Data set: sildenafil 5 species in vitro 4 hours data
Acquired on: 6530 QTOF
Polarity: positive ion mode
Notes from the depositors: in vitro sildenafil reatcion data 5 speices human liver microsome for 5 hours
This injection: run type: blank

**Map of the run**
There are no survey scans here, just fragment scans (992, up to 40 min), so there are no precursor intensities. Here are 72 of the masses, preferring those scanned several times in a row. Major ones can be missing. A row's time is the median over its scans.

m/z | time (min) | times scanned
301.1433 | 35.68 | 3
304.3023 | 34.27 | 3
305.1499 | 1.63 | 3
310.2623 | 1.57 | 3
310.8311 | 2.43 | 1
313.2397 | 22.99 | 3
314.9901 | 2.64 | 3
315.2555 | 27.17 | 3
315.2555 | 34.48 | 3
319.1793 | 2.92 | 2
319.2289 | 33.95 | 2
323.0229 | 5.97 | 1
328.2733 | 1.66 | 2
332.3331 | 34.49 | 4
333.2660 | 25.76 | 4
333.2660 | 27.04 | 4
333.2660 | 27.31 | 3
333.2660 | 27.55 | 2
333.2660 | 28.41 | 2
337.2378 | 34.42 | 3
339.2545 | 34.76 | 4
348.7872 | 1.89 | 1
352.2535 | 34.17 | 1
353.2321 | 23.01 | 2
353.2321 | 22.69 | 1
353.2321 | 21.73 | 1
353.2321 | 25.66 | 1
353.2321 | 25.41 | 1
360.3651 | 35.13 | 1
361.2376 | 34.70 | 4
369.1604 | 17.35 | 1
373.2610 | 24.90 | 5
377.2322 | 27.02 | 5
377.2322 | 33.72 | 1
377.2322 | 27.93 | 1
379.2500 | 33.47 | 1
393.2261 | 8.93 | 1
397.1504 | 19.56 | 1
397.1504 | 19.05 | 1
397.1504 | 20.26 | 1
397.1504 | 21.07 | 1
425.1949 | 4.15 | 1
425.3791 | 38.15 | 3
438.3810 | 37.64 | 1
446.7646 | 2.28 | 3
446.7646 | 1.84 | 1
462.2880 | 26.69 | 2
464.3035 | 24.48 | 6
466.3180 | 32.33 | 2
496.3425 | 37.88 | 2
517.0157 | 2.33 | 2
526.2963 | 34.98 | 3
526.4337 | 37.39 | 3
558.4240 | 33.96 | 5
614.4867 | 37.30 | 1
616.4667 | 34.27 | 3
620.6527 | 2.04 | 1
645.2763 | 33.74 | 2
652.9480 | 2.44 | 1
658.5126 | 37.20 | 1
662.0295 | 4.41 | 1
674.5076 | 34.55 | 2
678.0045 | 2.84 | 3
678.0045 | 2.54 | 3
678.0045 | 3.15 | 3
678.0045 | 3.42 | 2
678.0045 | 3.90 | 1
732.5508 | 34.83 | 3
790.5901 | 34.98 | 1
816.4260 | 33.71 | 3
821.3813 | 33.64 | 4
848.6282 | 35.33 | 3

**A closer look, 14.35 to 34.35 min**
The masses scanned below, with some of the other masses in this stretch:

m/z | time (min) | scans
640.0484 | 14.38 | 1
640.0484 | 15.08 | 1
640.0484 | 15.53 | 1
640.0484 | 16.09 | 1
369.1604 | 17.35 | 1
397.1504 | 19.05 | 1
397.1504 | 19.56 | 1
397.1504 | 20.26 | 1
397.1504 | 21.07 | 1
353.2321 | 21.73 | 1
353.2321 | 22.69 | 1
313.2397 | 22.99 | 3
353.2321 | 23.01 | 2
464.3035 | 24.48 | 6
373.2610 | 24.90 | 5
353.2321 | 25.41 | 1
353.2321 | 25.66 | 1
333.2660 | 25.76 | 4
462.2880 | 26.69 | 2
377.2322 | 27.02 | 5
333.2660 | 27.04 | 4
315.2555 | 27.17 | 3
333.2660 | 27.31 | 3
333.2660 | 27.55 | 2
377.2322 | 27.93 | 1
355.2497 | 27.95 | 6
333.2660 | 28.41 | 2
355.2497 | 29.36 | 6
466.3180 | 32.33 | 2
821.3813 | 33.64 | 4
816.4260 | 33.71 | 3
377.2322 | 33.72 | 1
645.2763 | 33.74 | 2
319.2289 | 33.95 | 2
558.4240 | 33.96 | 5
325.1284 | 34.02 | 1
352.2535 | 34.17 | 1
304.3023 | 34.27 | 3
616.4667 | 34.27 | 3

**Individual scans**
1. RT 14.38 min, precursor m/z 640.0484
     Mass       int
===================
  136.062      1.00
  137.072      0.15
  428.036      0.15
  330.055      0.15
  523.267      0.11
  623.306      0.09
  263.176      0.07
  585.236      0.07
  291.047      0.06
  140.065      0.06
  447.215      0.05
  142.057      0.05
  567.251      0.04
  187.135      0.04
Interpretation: Tentative composition C15H25N5O17P3+. Class: Purine nucleotides.
Fragment ions: 136.062 = C5H6N5+ | 137.072 = C7H9N2O+
Structure candidates for C15H24N5O17P3 [M+H]+, most likely first: 13% ADP-ribose 2'-phosphate, Nc1ncnc2c1ncn2C1OC(COP(=O)(O)OP(=O)(O)OC2OC(CO)C(O)C2O)C(O)C1OP(=O)(O)O | 7% Nc1ncnc2c1ncn2C1OC(COP(=O)(O)OP(=O)(O)OCC2OC(O)C(O)C2O)C(O)C1OP(=O)(O)O | 7% ADP-ribose 1''-phosphate, Nc1ncnc2c1ncn2C1OC(COP(=O)(O)OP(=O)(O)OCC2OC(OP(=O)(O)O)C(O)C2O)C(O)C1O | 4% Nc1ncnc2c1ncn2C1OC(COP(=O)(O)OP(=O)(O)OCC(O)C(O)C(O)C=O)C(O)C1OP(=O)(O)O | 69% not listed

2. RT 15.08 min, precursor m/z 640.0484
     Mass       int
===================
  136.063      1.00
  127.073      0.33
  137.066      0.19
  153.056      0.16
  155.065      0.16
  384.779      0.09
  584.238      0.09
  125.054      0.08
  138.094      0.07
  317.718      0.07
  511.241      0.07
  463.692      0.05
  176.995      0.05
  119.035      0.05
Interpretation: Tentative composition C15H25N5O17P3+. Class: Purine nucleotides.
Fragment ions: 136.063 = C5H6N5+ | 176.995 = C5H6O5P+
Structure candidates for C15H24N5O17P3 [M+H]+, most likely first: 15% Nc1ncnc2c1ncn2C1OC(COP(=O)(O)OP(=O)(O)OCC(O)C(O)C(O)C=O)C(O)C1OP(=O)(O)O | 7% ADP-ribose 1''-phosphate, Nc1ncnc2c1ncn2C1OC(COP(=O)(O)OP(=O)(O)OCC2OC(OP(=O)(O)O)C(O)C2O)C(O)C1O | 4% Nc1ncnc2c1ncn2C1OC(COP(=O)(OCC(O)C(O)C(O)C=O)OP(=O)(O)O)C(O)C1OP(=O)(O)O | 4% ADP-ribose 2'-phosphate, Nc1ncnc2c1ncn2C1OC(COP(=O)(O)OP(=O)(O)OC2OC(CO)C(O)C2O)C(O)C1OP(=O)(O)O | 70% not listed

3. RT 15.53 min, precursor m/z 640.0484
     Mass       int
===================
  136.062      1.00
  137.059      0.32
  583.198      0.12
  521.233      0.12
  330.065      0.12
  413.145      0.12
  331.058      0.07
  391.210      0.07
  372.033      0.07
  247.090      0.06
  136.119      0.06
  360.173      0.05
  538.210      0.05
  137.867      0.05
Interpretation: Tentative composition C15H25N5O17P3+.
Fragment ions: 136.062 = C5H6N5+ | 330.065 = C15H13N3O4P+
Structure candidates for C15H24N5O17P3 [M+H]+, most likely first: 7% ADP-ribose 1''-phosphate, Nc1ncnc2c1ncn2C1OC(COP(=O)(O)OP(=O)(O)OCC2OC(OP(=O)(O)O)C(O)C2O)C(O)C1O | 4% ADP-ribose 2'-phosphate, Nc1ncnc2c1ncn2C1OC(COP(=O)(O)OP(=O)(O)OC2OC(CO)C(O)C2O)C(O)C1OP(=O)(O)O | 89% not listed

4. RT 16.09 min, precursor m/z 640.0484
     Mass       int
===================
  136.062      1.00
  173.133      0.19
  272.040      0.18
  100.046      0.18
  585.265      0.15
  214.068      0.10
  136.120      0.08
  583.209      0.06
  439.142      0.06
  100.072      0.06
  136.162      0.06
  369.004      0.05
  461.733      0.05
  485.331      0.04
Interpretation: Tentative composition C15H25N5O17P3+.
Fragment ions: 214.068 = C4H12N3O7+ | 369.004 = C13H11N2O7P2+
Structure candidates for C15H24N5O17P3 [M+H]+, most likely first: 7% ADP-ribose 1''-phosphate, Nc1ncnc2c1ncn2C1OC(COP(=O)(O)OP(=O)(O)OCC2OC(OP(=O)(O)O)C(O)C2O)C(O)C1O | 4% ADP-ribose 2'-phosphate, Nc1ncnc2c1ncn2C1OC(COP(=O)(O)OP(=O)(O)OC2OC(CO)C(O)C2O)C(O)C1OP(=O)(O)O | 3% Nc1ncnc2c1ncn2C1OC(COP(=O)(O)OP(=O)(O)OCC2OC(O)C(O)C2O)C(O)C1OP(=O)(O)O | 86% not listed

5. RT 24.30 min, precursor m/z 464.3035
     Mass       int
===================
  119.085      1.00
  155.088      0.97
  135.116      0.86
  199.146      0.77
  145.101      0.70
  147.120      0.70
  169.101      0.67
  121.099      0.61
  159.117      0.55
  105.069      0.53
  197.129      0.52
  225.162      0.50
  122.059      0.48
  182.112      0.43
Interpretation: Tentative composition C26H42NO6+.

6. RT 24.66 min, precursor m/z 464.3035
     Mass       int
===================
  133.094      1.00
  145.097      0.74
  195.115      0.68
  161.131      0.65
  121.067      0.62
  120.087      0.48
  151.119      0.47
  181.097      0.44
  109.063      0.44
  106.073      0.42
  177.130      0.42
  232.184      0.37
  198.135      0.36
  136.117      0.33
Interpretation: Tentative composition C26H42NO6+. A better scan would help confirm this. Much of the strong signal is not assigned to this ion.

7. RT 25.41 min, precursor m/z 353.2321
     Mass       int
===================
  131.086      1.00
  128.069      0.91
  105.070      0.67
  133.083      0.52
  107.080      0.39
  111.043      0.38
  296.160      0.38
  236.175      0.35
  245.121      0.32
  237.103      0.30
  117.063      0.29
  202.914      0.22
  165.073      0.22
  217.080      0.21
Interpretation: Tentative composition C20H33O5+.

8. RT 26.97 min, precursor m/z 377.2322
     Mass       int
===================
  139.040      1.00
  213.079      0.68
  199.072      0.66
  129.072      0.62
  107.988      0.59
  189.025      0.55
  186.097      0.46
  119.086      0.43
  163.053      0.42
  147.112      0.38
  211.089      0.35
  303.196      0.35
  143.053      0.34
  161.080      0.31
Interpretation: Composition C20H34NaO5+; not identified further. Another ion of the same compound would help confirm this. Much of the strong signal is not assigned to this ion.

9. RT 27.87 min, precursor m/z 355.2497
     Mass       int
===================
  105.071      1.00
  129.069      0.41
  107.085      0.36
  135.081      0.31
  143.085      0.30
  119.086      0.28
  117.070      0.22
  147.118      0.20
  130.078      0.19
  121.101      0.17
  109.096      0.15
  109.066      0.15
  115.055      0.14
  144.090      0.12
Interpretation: Tentative composition C20H35O5+.
Fragment ions: 105.071 = C8H9+ | 107.085 = C8H11+ | 109.066 = C7H9O+ | 115.055 = C9H7+ | 117.070 = C9H9+ | 119.086 = C9H11+ | 121.101 = C9H13+ | 130.078 = C10H10+• | 135.081 = C9H11O+ | 143.085 = C11H11+ | 147.118 = C11H15+

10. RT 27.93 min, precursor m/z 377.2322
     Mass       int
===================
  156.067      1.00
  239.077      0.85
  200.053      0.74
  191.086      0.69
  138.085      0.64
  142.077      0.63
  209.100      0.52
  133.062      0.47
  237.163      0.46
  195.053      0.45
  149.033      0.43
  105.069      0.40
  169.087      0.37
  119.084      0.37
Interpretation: Tentative composition C20H34NaO5+. Another ion of the same compound would help confirm this. Much of the strong signal is not assigned to this ion.

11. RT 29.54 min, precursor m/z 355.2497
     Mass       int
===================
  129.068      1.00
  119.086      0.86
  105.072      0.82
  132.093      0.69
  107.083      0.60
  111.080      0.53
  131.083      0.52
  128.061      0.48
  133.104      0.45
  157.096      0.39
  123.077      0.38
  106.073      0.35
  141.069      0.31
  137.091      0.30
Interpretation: Tentative composition C20H35O5+. Much of the strong signal is not assigned to this ion.

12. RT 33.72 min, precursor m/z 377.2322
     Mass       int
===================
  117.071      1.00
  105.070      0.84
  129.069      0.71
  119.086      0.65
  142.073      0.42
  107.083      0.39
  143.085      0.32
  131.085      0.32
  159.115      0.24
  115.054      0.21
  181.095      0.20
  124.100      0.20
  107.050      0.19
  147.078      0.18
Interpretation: Tentative composition C22H33O5+.

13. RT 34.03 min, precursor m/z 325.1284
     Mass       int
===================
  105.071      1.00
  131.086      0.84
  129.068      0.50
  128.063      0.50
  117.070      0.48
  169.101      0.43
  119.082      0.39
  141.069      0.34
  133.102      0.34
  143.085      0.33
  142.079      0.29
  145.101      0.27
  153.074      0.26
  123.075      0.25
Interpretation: Tentative composition C16H21O7+.
Fragment ions: 105.071 = C8H9+ | 117.070 = C9H9+ | 128.063 = C10H8+• | 131.086 = C10H11+ | 133.102 = C10H13+ | 142.079 = C11H10+• | 145.101 = C11H13+ | 169.101 = C13H13+

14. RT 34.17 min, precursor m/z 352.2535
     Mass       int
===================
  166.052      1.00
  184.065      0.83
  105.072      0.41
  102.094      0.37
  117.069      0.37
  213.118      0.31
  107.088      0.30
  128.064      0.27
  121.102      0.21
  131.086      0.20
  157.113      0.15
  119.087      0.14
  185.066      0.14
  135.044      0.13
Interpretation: Tentative composition C17H38NO4S+.

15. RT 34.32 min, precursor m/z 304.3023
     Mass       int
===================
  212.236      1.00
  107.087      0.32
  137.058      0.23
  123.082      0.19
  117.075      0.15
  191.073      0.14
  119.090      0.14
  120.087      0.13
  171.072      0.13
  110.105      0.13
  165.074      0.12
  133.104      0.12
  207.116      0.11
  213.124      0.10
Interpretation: Tentative composition C21H38N+. Much of the strong signal is not assigned to this ion.

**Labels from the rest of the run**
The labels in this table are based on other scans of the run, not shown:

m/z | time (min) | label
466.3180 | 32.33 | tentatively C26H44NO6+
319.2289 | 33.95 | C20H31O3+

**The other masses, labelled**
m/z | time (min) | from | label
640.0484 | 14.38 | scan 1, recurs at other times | tentatively C15H25N5O17P3+ (perhaps background, or a peak's tail)
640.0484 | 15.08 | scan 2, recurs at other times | tentatively C15H25N5O17P3+ (perhaps background, or a peak's tail)
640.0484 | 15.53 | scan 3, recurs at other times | tentatively C15H25N5O17P3+ (perhaps background, or a peak's tail)
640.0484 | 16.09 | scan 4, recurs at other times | tentatively C15H25N5O17P3+ (perhaps background, or a peak's tail)
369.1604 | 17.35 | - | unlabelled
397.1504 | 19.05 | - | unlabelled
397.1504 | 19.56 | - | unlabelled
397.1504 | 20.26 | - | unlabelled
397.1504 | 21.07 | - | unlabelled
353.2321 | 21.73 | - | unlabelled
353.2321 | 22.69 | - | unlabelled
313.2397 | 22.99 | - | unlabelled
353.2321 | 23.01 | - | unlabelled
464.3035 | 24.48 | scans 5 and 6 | tentatively C26H42NO6+
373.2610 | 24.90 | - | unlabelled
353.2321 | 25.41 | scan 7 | tentatively C20H33O5+
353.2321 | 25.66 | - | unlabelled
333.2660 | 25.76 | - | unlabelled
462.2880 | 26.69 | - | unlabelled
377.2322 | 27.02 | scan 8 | probably C20H34NaO5+ (the spectrum may be mixed)
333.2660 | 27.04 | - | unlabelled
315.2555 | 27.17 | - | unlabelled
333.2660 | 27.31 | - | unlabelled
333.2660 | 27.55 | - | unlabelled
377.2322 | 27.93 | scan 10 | tentatively C20H34NaO5+ (the spectrum may be mixed)
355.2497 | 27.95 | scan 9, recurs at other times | tentatively C20H35O5+ (perhaps background, or a peak's tail)
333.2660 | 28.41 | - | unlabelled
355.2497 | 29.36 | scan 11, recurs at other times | tentatively C20H35O5+ (the spectrum may be mixed) (perhaps background, or a peak's tail)
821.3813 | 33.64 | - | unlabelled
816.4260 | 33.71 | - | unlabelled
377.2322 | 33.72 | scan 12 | tentatively C22H33O5+
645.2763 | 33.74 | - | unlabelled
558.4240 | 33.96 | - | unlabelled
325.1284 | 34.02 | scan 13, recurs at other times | tentatively C16H21O7+ (perhaps background, or a peak's tail)
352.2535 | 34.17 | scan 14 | tentatively C17H38NO4S+
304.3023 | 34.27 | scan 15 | tentatively C21H38N+ (the spectrum may be mixed)
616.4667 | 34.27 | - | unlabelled